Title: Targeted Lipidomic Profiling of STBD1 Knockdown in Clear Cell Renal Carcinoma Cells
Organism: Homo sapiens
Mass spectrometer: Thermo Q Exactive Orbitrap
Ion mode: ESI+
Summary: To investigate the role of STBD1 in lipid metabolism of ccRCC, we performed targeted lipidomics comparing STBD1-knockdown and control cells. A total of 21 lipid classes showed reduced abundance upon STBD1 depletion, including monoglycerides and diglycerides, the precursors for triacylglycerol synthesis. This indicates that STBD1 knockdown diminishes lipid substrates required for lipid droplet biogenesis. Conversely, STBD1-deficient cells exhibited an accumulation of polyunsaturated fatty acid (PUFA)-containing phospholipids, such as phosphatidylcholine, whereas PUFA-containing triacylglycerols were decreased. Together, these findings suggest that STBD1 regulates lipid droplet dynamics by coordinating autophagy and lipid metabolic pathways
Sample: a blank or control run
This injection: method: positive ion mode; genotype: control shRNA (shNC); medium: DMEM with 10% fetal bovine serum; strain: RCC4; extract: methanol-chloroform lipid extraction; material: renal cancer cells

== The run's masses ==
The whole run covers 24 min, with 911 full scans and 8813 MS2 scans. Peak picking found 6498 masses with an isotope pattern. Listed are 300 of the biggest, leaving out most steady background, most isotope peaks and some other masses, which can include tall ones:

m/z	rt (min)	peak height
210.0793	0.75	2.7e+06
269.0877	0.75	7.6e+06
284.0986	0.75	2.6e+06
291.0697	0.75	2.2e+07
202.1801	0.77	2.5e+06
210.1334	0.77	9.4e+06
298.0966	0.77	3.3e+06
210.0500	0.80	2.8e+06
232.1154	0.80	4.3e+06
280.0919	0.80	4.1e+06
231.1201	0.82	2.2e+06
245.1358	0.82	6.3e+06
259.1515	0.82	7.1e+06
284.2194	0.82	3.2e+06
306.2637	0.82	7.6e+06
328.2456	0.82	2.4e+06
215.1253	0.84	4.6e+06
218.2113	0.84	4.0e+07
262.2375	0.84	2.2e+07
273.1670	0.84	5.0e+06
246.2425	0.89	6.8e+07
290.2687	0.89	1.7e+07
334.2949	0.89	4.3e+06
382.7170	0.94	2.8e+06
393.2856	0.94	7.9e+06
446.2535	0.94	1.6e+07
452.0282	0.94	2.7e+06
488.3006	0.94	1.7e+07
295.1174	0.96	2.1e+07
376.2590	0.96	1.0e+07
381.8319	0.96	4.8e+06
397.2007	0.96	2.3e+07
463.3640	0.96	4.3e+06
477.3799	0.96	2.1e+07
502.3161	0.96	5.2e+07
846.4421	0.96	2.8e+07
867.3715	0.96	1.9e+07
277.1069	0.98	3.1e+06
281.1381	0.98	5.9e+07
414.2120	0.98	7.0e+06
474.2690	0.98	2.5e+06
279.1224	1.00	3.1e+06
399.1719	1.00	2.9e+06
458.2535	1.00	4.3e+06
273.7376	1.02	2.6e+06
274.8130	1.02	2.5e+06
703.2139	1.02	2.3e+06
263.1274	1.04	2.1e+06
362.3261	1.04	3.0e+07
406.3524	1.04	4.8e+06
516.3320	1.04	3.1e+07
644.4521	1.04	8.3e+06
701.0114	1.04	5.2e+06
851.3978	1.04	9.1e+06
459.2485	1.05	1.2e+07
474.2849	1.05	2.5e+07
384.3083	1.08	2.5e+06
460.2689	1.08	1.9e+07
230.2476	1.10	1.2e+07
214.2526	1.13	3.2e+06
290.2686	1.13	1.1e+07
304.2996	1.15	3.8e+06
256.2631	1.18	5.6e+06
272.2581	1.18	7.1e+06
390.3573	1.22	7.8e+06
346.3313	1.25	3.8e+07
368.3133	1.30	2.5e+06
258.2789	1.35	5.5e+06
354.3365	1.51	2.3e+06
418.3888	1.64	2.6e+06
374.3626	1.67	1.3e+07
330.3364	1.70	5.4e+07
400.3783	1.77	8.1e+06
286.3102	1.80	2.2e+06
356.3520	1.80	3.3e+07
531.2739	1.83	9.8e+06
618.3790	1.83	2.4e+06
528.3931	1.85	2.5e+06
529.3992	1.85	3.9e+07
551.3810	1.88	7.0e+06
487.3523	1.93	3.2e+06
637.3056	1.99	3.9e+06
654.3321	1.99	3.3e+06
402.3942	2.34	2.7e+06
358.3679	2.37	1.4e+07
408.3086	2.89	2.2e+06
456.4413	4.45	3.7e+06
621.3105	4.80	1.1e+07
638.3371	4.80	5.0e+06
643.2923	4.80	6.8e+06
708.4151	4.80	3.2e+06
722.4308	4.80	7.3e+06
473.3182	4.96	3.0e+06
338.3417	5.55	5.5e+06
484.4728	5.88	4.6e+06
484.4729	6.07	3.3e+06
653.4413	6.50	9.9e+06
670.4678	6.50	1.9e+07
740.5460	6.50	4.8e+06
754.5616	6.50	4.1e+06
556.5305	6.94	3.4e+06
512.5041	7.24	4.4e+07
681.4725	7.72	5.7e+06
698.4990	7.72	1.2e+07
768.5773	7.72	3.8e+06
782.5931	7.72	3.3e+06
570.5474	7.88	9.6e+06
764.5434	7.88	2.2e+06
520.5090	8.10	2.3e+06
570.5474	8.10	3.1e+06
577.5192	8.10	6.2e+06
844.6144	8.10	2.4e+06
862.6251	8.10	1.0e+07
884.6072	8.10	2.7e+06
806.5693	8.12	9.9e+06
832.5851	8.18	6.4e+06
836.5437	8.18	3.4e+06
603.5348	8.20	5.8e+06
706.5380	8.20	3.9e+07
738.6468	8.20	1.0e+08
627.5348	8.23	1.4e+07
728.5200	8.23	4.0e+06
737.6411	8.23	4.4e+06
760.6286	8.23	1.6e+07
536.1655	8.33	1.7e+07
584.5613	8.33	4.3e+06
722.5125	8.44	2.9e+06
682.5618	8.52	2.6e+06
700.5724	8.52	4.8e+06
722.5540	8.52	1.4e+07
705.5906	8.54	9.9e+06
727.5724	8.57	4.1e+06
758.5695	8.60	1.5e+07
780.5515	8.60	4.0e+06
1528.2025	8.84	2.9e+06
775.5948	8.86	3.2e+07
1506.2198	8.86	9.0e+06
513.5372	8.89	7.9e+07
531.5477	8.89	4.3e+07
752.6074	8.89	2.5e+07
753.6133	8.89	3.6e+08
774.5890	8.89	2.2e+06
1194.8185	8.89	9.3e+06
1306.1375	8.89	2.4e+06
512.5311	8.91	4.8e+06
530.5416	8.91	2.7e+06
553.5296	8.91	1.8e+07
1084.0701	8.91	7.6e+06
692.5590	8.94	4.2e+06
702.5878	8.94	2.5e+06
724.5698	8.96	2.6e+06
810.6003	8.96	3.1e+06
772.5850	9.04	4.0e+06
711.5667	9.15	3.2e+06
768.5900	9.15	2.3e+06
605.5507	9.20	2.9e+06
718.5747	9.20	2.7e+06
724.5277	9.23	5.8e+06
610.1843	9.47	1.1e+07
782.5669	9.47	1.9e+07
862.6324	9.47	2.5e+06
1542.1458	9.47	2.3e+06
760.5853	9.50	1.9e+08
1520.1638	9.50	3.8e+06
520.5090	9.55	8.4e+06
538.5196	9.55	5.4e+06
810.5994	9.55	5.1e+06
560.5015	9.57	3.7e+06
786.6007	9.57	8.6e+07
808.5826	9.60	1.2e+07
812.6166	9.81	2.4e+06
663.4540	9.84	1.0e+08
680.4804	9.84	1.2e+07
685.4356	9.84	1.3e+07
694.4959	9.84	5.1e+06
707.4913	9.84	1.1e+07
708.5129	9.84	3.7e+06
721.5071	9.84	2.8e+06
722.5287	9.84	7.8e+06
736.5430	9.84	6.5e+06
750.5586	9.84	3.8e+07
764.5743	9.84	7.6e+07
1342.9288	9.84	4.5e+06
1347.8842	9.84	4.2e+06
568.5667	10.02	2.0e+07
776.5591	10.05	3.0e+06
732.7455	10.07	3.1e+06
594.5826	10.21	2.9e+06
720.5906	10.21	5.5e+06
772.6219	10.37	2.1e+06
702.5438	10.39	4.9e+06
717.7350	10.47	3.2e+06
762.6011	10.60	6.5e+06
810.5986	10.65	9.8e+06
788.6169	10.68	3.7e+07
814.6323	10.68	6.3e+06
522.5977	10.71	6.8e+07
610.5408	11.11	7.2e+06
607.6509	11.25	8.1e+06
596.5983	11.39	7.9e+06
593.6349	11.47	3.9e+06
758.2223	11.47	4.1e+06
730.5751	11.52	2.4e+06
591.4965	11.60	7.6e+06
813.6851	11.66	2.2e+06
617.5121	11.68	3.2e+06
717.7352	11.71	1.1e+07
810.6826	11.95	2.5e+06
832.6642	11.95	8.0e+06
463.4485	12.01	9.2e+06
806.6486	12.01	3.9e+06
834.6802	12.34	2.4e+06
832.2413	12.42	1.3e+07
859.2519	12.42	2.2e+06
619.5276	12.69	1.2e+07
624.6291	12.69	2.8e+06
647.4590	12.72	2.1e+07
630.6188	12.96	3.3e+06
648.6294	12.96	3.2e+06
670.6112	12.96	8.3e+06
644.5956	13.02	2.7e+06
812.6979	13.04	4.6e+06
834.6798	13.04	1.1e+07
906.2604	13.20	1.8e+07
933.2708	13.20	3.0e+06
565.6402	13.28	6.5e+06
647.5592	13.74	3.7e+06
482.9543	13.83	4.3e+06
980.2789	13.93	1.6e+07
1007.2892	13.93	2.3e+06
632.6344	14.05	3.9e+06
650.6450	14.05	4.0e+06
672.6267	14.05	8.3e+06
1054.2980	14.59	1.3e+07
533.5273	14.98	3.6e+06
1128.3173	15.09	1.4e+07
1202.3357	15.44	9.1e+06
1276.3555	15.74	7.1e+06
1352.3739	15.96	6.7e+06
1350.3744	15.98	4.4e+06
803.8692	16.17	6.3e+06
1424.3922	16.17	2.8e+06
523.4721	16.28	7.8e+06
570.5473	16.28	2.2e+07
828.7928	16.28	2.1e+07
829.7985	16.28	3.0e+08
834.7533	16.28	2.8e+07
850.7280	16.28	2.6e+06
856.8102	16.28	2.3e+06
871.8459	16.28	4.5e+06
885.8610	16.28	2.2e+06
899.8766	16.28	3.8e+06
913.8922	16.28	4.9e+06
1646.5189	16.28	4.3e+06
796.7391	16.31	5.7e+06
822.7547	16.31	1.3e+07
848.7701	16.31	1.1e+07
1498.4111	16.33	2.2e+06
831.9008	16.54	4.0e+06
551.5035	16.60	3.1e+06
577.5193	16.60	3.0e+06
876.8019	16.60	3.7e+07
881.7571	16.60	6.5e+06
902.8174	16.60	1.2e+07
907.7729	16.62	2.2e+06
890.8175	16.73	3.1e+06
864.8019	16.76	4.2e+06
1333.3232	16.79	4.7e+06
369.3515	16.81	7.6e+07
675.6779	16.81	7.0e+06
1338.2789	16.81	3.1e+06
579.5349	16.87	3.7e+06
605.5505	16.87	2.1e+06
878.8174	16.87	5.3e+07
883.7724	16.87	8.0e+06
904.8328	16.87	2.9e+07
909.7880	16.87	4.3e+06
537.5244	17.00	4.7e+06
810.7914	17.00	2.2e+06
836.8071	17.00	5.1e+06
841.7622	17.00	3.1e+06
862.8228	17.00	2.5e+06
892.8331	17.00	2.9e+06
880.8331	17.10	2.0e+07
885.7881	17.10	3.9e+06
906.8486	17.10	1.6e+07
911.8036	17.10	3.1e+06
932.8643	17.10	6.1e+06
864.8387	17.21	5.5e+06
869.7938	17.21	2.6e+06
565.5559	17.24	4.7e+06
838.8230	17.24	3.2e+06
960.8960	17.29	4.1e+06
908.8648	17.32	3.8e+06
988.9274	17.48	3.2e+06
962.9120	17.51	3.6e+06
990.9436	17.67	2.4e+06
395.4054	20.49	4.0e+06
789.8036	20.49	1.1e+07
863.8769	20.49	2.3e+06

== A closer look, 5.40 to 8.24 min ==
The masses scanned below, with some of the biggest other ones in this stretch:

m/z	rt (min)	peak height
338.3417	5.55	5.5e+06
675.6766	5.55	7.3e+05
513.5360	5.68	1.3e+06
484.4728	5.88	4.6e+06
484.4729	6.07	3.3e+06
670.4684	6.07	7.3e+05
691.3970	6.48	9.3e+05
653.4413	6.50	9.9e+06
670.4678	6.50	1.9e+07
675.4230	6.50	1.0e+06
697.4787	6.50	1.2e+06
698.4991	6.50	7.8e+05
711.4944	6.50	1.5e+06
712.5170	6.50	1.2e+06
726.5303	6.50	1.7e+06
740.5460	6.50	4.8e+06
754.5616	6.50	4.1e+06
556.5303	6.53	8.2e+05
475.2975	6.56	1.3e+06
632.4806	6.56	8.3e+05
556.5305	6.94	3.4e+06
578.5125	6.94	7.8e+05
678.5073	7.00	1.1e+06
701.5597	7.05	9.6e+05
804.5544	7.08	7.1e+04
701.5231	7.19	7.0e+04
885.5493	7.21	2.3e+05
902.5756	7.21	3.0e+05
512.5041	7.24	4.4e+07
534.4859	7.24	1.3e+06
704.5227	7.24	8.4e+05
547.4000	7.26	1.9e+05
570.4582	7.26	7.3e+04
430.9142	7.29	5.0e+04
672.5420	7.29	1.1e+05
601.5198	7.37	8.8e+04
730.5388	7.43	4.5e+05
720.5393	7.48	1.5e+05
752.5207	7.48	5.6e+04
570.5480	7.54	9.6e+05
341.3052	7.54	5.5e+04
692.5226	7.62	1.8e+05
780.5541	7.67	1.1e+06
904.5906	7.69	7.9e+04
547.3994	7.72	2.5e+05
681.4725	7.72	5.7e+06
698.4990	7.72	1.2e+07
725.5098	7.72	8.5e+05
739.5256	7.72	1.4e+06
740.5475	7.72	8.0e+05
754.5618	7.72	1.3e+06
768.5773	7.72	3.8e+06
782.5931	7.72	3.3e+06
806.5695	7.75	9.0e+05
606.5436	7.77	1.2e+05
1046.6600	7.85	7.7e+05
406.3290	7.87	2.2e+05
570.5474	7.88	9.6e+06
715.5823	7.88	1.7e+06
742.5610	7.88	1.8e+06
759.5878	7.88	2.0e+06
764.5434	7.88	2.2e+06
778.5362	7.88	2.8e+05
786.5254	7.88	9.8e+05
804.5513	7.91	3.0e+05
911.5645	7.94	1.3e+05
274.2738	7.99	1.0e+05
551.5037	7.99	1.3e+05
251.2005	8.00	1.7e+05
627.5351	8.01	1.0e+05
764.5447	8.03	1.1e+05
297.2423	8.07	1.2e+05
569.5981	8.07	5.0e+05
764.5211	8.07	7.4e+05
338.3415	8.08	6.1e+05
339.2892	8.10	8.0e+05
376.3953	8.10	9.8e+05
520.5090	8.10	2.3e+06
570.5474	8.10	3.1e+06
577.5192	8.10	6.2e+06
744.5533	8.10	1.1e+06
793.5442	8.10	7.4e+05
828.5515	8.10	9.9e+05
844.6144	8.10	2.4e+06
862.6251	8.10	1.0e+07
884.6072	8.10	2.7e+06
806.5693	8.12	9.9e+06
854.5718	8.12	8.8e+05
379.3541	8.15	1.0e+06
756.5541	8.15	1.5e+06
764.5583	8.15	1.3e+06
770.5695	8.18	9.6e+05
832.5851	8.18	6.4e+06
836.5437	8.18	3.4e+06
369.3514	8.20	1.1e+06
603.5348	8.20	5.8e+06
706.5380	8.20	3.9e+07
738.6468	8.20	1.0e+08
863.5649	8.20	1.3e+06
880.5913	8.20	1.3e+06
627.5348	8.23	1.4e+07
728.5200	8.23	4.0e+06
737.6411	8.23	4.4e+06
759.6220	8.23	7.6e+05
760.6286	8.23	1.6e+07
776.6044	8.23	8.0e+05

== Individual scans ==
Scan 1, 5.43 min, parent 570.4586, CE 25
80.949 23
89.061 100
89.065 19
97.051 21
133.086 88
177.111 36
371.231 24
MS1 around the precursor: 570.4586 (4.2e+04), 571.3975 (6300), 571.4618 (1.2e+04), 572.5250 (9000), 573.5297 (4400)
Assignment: Ion C29H64NO9+, likely [M+NH4]+ of C29H60O9; structure open.
Assigned peaks: 89.061 C4H9O2+; 133.086 C6H13O3+
Possible structures for C29H60O9 [M+NH4]+ (probability): 0.26 CCCCCCCCCCCC(C)OCCOCCOCCOCCOCCOCCOCCOCCO; 0.14 CCCCCCCCCCCCCOCCOCCOCCOCCOCCOCCOCCOCCO; 0.04 CCCCCCCCCCC(CC)OCCOCCOCCOCCOCCOCCOCCOCCO (in silico); 0.03 CCCCCCC(CCCCCC)OCCOCCOCCOCCOCCOCCOCCOCCO (in silico); 0.53 not listed

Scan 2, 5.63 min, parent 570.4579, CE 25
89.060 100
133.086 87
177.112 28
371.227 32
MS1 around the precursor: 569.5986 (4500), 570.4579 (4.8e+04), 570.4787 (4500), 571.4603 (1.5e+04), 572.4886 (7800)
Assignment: Ion C29H64NO9+, likely [M+NH4]+ of C29H60O9; structure open.
Assigned peaks: 89.060 C4H9O2+; 133.086 C6H13O3+; 177.112 C8H17O4+
Possible structures for C29H60O9 [M+NH4]+ (probability): 0.26 CCCCCCCCCCCC(C)OCCOCCOCCOCCOCCOCCOCCOCCO; 0.14 CCCCCCCCCCCCCOCCOCCOCCOCCOCCOCCOCCOCCO; 0.04 CCCCCCCCCCC(CC)OCCOCCOCCOCCOCCOCCOCCOCCO (in silico); 0.03 CCCCCCC(CCCCCC)OCCOCCOCCOCCOCCOCCOCCOCCO (in silico); 0.53 not listed

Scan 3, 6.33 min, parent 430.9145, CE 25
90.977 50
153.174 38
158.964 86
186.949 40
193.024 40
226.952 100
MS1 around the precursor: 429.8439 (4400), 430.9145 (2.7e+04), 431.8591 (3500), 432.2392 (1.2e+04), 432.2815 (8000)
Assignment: Reads as salt cluster ion.

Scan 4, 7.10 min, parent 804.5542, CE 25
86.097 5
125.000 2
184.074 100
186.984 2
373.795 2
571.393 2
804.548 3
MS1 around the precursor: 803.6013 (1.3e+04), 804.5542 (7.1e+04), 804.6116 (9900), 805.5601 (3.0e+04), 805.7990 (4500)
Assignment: phosphatidylcholine; PC 38:7; C46H78NO8P; [M+H]+.
Assigned peaks: 86.097 C5H12N+; 184.074 C5H15NO4P+

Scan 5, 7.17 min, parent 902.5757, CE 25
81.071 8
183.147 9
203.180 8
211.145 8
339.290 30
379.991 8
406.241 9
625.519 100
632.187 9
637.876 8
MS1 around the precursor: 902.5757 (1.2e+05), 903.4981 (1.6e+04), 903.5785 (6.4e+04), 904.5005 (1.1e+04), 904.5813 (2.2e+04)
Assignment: Level 3: PI 38:5 | C47H81O13P | [M+NH4]+. Only the total of carbons and double bonds is known.
Assigned peaks: 81.071 C6H9+; 203.180 C15H23+; 406.241 C26H32NO3+; 625.519 C34H74O7P+

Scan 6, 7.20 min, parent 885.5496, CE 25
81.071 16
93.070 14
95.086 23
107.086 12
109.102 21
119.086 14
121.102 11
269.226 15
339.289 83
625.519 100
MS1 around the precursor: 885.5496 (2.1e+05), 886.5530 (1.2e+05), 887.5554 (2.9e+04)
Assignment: Comes out with scan 5, and together they fit one molecule, C47H81O13P, as [M+NH4]+ there and [M+H]+ here. The ion is then C47H82O13P+.
Assigned peaks: 81.071 C6H9+; 93.070 C7H9+; 95.086 C7H11+; 107.086 C8H11+; 109.102 C8H13+; 119.086 C9H11+; 121.102 C9H13+; 625.519 C34H74O7P+

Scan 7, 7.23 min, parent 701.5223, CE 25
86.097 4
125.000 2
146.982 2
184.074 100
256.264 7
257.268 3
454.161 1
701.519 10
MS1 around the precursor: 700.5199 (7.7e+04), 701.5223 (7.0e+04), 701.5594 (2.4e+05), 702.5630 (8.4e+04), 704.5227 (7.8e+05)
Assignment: A weak lead: PC O-30:4, C38H70NO7P, [M+NH4]+. The spectrum may be mixed.
Assigned peaks: 184.074 C5H15NO4P+; 256.264 C16H34NO+; 701.519 precursor

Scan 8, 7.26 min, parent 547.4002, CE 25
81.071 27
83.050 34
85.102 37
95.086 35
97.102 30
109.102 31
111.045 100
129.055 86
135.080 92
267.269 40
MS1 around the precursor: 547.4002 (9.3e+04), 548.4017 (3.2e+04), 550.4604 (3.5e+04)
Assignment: Composition C33H55O6+; not identified further.
Assigned peaks: 81.071 C6H9+; 83.050 C5H7O+; 85.102 C6H13+; 95.086 C7H11+; 97.102 C7H13+; 109.102 C8H13+; 111.045 C6H7O2+; 129.055 C6H9O3+; 135.080 C9H11O+

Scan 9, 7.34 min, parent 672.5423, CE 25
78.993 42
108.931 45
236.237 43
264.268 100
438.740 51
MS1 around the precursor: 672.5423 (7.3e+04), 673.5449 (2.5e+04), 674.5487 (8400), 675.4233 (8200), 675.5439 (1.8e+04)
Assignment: Ion formula probably C38H74NO8+.

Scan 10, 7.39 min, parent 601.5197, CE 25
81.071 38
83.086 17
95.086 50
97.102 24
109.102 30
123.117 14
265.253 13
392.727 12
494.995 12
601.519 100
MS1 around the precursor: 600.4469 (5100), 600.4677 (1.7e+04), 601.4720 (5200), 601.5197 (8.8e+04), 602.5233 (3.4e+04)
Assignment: Composition C39H69O4+; not identified further. Class: Glycerolipids.
Assigned peaks: 81.071 C6H9+; 83.086 C6H11+; 95.086 C7H11+; 97.102 C7H13+; 109.102 C8H13+; 123.117 C9H15+; 265.253 C18H33O+; 601.519 precursor

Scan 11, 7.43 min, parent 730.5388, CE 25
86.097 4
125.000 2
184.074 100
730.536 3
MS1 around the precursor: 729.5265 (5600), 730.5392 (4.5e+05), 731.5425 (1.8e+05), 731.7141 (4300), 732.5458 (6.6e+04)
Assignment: Composition C40H77NO8P+; not identified further. Class: Glycerophospholipids.
Assigned peaks: 86.097 C5H12N+; 184.074 C5H15NO4P+; 730.536 precursor

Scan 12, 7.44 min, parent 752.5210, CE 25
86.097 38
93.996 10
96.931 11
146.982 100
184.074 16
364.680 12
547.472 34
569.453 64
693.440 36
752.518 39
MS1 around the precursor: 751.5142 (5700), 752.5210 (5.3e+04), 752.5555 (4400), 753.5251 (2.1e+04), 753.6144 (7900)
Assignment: Ion C40H76NNaO8P+, likely [M+Na]+ of C40H76NO8P; structure open.
Assigned peaks: 86.097 C5H12N+; 146.982 C2H5NaO4P+; 547.472 C33H64NaO4+; 752.518 precursor

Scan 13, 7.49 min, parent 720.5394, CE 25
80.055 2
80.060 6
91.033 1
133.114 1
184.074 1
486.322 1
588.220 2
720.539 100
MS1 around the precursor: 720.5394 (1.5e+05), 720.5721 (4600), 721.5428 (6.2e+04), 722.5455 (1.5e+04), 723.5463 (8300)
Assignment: Lipid HexCer 34:2;O2 (C40H75NO8, [M+Na]+); chains and positions are not fixed. This ion alone may not settle the call.
Assigned peaks: 486.322 C26H46O8+•; 720.539 precursor

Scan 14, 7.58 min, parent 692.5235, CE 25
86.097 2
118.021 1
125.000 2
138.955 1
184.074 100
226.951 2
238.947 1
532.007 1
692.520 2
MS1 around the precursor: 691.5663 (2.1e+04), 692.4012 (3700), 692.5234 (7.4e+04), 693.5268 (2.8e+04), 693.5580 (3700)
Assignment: phosphatidylcholine; PC 29:0; C37H74NO8P; [M+H]+.
Assigned peaks: 184.074 C5H15NO4P+; 692.520 precursor

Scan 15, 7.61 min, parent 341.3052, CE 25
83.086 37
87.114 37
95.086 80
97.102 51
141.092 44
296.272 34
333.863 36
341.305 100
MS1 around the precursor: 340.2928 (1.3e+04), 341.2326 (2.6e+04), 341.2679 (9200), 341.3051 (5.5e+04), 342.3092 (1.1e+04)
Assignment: Composition C21H41O3+; not identified further.
Assigned peaks: 83.086 C6H11+; 95.086 C7H11+; 97.102 C7H13+; 141.092 C8H13O2+; 341.305 precursor

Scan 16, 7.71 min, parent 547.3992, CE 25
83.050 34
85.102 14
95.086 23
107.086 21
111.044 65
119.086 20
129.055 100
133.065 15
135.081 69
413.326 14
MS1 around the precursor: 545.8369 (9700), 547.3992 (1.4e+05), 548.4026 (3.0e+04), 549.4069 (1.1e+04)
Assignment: Composition C33H55O6+; not identified further.
Assigned peaks: 83.050 C5H7O+; 85.102 C6H13+; 95.086 C7H11+; 107.086 C8H11+; 111.044 C6H7O2+; 119.086 C9H11+; 129.055 C6H9O3+; 133.065 C9H9O+; 135.081 C9H11O+

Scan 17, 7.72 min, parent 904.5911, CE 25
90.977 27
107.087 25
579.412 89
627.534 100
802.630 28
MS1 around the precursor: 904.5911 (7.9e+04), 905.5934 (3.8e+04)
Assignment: phosphatidylinositol; PI 38:4; C47H83O13P; [M+NH4]+.
Assigned peaks: 107.087 C8H11+; 579.412 C30H59O10+

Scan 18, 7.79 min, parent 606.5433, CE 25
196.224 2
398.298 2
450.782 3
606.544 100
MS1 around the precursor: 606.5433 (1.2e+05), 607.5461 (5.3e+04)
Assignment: Composition C36H73NNaO4+; not identified further. This ion alone may not settle the call.

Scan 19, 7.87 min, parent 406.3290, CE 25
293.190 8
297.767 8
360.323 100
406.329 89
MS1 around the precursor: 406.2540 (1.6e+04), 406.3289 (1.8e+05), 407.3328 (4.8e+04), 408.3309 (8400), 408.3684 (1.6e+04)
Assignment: Ion formula probably C23H45NNaO3+. This scan alone may not settle the call.

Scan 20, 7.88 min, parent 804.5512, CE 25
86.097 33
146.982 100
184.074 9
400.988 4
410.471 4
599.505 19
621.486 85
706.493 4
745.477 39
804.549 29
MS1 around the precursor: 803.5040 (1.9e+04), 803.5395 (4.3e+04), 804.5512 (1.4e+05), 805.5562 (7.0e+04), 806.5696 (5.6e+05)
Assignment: Ion C44H80NNaO8P+, likely [M+Na]+ of C44H80NO8P; structure open.
Assigned peaks: 86.097 C5H12N+; 146.982 C2H5NaO4P+; 804.549 precursor

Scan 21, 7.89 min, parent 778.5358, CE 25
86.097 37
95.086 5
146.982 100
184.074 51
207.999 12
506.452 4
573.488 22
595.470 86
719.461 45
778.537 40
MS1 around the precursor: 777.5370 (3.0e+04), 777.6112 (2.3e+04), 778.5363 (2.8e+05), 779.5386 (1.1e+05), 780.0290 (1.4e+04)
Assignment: Ion C42H78NNaO8P+, likely [M+Na]+ of C42H78NO8P; structure open. Class: Glycerophospholipids.
Assigned peaks: 86.097 C5H12N+; 95.086 C7H11+; 146.982 C2H5NaO4P+; 207.999 C3H8NNaO6P+; 573.488 C35H66NaO4+; 778.537 precursor

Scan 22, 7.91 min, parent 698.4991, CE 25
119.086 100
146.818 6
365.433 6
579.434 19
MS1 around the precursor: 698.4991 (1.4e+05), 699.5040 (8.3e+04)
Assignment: Ion formula probably C42H68NO7+.
Assigned peaks: 119.086 C9H11+

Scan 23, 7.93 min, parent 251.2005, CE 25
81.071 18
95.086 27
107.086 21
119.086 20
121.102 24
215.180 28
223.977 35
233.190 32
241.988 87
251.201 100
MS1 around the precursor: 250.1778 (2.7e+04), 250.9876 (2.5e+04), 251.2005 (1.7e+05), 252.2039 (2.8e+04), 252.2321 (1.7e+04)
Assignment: Composition C16H27O2+; not identified further.
Assigned peaks: 81.071 C6H9+; 95.086 C7H11+; 107.086 C8H11+; 119.086 C9H11+; 121.102 C9H13+; 251.201 precursor

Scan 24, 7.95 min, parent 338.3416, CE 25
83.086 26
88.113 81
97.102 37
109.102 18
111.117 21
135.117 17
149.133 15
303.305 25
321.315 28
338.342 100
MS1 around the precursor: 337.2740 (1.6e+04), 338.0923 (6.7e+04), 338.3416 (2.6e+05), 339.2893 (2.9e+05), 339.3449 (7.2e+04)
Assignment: Likely the lipid FA 22:1 amide (C22H43NO, [M+H]+).
Assigned peaks: 83.086 C6H11+; 88.113 C5H14N+; 97.102 C7H13+; 109.102 C8H13+; 111.117 C8H15+; 135.117 C10H15+; 149.133 C11H17+; 338.342 precursor

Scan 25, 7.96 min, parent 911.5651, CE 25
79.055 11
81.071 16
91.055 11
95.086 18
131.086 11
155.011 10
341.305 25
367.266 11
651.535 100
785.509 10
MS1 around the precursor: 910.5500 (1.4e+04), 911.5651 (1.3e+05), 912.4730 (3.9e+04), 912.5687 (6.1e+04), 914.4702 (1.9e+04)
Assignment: Lipid PI 40:6 (C49H83O13P, [M+H]+); chains and positions are not fixed.
Assigned peaks: 79.055 C6H7+; 81.071 C6H9+; 91.055 C7H7+; 95.086 C7H11+; 131.086 C10H11+; 155.011 C3H8O5P+; 367.266 C25H35O2+; 651.535 C36H76O7P+

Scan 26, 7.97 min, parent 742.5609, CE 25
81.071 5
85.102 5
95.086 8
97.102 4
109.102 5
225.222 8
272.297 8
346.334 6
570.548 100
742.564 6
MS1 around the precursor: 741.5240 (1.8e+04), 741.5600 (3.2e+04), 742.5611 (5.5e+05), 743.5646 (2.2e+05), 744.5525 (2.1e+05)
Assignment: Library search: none. Formula: undetermined. By mass alone: 95.086 C7H11+, 81.071 C6H9+.

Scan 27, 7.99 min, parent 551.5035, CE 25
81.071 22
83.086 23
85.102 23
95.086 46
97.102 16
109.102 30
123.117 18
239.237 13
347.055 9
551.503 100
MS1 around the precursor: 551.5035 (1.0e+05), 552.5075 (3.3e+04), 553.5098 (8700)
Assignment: Composition C35H67O4+; not identified further.
Assigned peaks: 81.071 C6H9+; 83.086 C6H11+; 85.102 C6H13+; 95.086 C7H11+; 97.102 C7H13+; 109.102 C8H13+; 123.117 C9H15+; 551.503 precursor

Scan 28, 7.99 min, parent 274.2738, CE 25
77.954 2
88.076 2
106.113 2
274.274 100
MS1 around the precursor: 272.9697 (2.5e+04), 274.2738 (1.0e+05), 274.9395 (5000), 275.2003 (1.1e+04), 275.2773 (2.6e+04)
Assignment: Ion formula probably C16H36NO2+.

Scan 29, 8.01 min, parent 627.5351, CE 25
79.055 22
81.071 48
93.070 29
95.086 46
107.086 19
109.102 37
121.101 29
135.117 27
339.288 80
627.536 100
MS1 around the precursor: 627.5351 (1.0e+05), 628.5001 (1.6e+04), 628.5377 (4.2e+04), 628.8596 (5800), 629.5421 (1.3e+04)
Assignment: Composition C41H71O4+; not identified further.
Assigned peaks: 79.055 C6H7+; 81.071 C6H9+; 93.070 C7H9+; 95.086 C7H11+; 107.086 C8H11+; 109.102 C8H13+; 121.101 C9H13+; 135.117 C10H15+; 627.536 precursor

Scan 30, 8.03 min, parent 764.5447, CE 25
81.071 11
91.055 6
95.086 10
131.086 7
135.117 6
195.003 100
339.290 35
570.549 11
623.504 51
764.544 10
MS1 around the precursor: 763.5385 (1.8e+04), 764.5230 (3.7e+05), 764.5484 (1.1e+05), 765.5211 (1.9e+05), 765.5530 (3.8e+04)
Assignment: Ion formula probably C40H79NO10P+. The call may need more than this one scan. The spectrum may be mixed.

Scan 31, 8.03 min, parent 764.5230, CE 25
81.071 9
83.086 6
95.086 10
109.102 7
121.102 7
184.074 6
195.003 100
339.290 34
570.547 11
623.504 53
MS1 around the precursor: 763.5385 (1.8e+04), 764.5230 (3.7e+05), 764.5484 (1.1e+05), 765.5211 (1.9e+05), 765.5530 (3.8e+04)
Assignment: Composition C43H75NO8P+; not identified further. This scan alone may not settle the call.

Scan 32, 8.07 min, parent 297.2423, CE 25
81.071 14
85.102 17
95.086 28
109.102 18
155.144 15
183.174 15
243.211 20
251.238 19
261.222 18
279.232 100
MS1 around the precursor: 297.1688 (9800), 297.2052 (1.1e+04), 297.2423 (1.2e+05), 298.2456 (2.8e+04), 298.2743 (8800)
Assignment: Composition C18H33O3+; not identified further.
Assigned peaks: 81.071 C6H9+; 85.102 C6H13+; 95.086 C7H11+; 109.102 C8H13+; 155.144 C10H19O+; 243.211 C18H27+; 251.238 C17H31O+; 261.222 C18H29O+

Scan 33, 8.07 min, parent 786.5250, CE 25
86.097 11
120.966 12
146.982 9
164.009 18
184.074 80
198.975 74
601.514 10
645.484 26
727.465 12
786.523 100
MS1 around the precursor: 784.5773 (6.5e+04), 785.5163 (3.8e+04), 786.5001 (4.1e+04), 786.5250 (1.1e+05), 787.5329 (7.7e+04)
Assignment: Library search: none. Formula: undetermined. By mass alone: 86.097 C5H12N+.

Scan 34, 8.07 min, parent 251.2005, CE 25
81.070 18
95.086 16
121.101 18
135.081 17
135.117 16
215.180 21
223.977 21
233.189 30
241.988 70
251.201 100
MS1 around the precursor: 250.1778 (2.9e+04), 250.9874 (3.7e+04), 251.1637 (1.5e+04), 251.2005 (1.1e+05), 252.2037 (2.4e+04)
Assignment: Composition C16H27O2+; not identified further.
Assigned peaks: 81.070 C6H9+; 95.086 C7H11+; 121.101 C9H13+; 135.081 C9H11O+; 135.117 C10H15+; 215.180 C16H23+; 251.201 precursor

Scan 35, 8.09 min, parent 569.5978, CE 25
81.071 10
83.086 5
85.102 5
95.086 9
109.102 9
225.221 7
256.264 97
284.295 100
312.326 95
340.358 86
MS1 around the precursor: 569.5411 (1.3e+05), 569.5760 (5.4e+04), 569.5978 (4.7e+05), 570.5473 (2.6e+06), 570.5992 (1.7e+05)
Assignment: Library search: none. Formula: undetermined. By mass alone: 109.102 C8H13+, 95.086 C7H11+, 81.071 C6H9+.

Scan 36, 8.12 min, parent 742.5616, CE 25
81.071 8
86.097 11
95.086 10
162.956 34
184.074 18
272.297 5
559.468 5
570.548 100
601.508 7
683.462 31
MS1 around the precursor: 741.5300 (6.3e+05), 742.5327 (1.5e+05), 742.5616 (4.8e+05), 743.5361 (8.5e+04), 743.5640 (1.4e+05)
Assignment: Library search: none. Formula: undetermined. By mass alone: 95.086 C7H11+, 86.097 C5H12N+, 81.071 C6H9+.

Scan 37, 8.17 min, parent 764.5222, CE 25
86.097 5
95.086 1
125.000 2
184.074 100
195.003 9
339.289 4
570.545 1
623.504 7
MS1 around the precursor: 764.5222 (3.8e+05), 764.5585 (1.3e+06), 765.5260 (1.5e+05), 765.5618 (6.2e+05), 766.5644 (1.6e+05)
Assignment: Composition C43H75NO8P+; not identified further. Class: Glycerophospholipids.
Assigned peaks: 86.097 C5H12N+; 184.074 C5H15NO4P+

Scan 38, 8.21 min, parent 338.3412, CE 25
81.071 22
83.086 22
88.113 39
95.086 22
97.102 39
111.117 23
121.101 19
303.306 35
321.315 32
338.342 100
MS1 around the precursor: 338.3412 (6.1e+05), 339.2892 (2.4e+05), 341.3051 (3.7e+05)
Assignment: Ion C22H44NO+, likely [M+H]+ of C22H43NO; structure open.
Assigned peaks: 81.071 C6H9+; 83.086 C6H11+; 88.113 C5H14N+; 95.086 C7H11+; 97.102 C7H13+; 111.117 C8H15+; 121.101 C9H13+; 303.306 C22H39+; 338.342 precursor

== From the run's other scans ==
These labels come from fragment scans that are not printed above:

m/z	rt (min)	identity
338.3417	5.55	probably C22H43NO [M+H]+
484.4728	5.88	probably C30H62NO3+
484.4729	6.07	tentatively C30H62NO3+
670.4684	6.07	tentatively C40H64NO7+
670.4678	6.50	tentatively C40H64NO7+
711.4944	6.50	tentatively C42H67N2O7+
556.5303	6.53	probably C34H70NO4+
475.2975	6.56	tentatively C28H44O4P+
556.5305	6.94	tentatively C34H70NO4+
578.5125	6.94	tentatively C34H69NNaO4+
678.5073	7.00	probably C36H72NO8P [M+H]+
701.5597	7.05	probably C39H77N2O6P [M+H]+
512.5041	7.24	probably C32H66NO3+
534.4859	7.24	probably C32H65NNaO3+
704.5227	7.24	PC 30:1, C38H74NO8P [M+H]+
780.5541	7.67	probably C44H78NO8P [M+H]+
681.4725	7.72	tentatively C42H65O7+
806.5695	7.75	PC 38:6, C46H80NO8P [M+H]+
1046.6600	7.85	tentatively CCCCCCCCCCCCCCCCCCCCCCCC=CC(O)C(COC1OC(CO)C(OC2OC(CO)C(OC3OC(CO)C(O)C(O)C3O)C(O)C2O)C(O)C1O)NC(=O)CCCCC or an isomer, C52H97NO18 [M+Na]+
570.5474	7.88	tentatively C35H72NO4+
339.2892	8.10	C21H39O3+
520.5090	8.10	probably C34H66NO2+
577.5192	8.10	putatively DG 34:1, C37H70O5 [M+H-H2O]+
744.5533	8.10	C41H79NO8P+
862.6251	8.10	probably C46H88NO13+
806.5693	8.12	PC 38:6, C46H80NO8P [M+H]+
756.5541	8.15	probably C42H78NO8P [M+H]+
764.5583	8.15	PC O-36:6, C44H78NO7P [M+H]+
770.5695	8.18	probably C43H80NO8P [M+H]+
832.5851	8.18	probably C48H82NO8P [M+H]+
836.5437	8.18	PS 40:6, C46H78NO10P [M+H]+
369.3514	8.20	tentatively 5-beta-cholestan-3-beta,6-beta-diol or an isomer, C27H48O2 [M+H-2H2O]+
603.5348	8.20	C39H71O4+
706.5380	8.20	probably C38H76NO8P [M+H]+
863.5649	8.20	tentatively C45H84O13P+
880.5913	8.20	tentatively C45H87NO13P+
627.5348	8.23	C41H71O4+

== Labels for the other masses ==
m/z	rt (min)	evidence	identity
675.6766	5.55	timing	probably [2M+H]+ of the molecule that gives 338.3417 (C22H43NO)
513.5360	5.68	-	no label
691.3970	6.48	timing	probably [M+K]+ of the molecule that gives 670.4678 (tentatively C40H60O7)
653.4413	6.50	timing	probably [M+H]+ of the molecule that gives 670.4678 (tentatively C40H60O7)
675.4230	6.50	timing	probably [M+Na]+ of the molecule that gives 670.4678 (tentatively C40H60O7)
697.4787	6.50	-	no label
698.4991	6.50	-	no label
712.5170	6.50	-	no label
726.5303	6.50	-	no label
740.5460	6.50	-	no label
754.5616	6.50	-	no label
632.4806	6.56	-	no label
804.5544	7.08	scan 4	PC 38:7, C46H78NO8P [M+H]+
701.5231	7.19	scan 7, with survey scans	probably an isotope peak of 700.5187, and not the ion that its scan alone suggests
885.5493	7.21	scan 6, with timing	probably [M+H]+ of the molecule that gives 902.5756 (PI 38:5)
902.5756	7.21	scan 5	PI 38:5, C47H81O13P [M+NH4]+
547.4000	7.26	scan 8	C33H55O6+
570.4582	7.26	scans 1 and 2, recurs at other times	probably C29H60O9 [M+NH4]+ (perhaps background, or a peak's tail)
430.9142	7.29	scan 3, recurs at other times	probably a salt cluster ion (perhaps background, or a peak's tail)
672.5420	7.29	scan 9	tentatively C38H74NO8+
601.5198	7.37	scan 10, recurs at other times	C39H69O4+ (perhaps background, or a peak's tail)
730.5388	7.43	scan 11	C40H77NO8P+
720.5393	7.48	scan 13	likely HexCer 34:2;O2, C40H75NO8 [M+Na]+
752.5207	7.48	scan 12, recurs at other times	probably C40H76NO8P [M+Na]+ (perhaps background, or a peak's tail)
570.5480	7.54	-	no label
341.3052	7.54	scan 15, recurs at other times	C21H41O3+ (perhaps background, or a peak's tail)
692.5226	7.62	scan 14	PC 29:0, C37H74NO8P [M+H]+
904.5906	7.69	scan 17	PI 38:4, C47H83O13P [M+NH4]+
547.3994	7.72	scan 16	C33H55O6+
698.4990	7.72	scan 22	tentatively C42H68NO7+
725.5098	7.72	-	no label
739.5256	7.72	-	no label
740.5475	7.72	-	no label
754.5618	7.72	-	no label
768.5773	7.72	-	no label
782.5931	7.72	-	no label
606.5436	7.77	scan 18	probably C36H73NNaO4+
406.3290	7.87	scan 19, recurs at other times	tentatively C23H45NNaO3+ (perhaps background, or a peak's tail)
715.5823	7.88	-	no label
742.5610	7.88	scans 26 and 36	no label
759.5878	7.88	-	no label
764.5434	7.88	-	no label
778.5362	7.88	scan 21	probably C42H78NO8P [M+Na]+
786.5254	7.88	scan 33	no label
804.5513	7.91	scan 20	probably C44H80NO8P [M+Na]+
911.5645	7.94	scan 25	PI 40:6, C49H83O13P [M+H]+
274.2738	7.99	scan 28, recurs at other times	tentatively C16H36NO2+ (perhaps background, or a peak's tail)
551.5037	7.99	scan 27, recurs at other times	C35H67O4+ (perhaps background, or a peak's tail)
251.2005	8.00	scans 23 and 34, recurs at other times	C16H27O2+ (perhaps background, or a peak's tail)
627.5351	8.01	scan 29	C41H71O4+
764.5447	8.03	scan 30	tentatively C40H79NO10P+ (the spectrum may be mixed)
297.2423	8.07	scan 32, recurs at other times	C18H33O3+ (perhaps background, or a peak's tail)
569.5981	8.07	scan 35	no label
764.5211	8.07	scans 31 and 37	probably C43H75NO8P+
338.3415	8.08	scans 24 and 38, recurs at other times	likely FA 22:1 amide, C22H43NO [M+H]+, usually a lab contaminant (perhaps background, or a peak's tail)
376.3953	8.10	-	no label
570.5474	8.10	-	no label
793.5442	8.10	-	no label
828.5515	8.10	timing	probably [M+Na]+ of the molecule that gives 806.5693 (PC 38:6)
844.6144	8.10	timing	probably [M+H-H2O]+ of the molecule that gives 862.6251 (C46H87NO13)
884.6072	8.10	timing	probably [M+Na]+ of the molecule that gives 862.6251 (C46H87NO13)
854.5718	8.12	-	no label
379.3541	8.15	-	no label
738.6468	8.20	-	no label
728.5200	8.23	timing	probably [M+Na]+ of the molecule that gives 706.5380 (C38H76NO8P)
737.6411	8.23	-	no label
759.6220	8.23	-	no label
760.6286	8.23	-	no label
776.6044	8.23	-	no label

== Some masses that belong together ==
- At 5.55 min, 2 masses probably come from one molecule, C22H43NO: 338.3417 [M+H]+ and 675.6766 [2M+H]+.
- At 6.50 min, 4 masses probably come from one molecule, C40H60O7: 670.4678 [M+NH4]+, 653.4413 [M+H]+, 675.4230 [M+Na]+ and 691.3970 [M+K]+.
- At 7.21 min, 2 masses probably come from one molecule, PI 38:5 (C47H81O13P): 902.5756 [M+NH4]+ and 885.5493 [M+H]+.
- At 8.10 min, 3 masses probably come from one molecule, C46H87NO13: 862.6251 [M+H]+, 884.6072 [M+Na]+ and 844.6144 [M+H-H2O]+.
- At 8.12 min, 2 masses probably come from one molecule, PC 38:6 (C46H80NO8P): 806.5693 [M+H]+ and 828.5515 [M+Na]+.
- At 8.20 min, 2 masses probably come from one molecule, C38H76NO8P: 706.5380 [M+H]+ and 728.5200 [M+Na]+.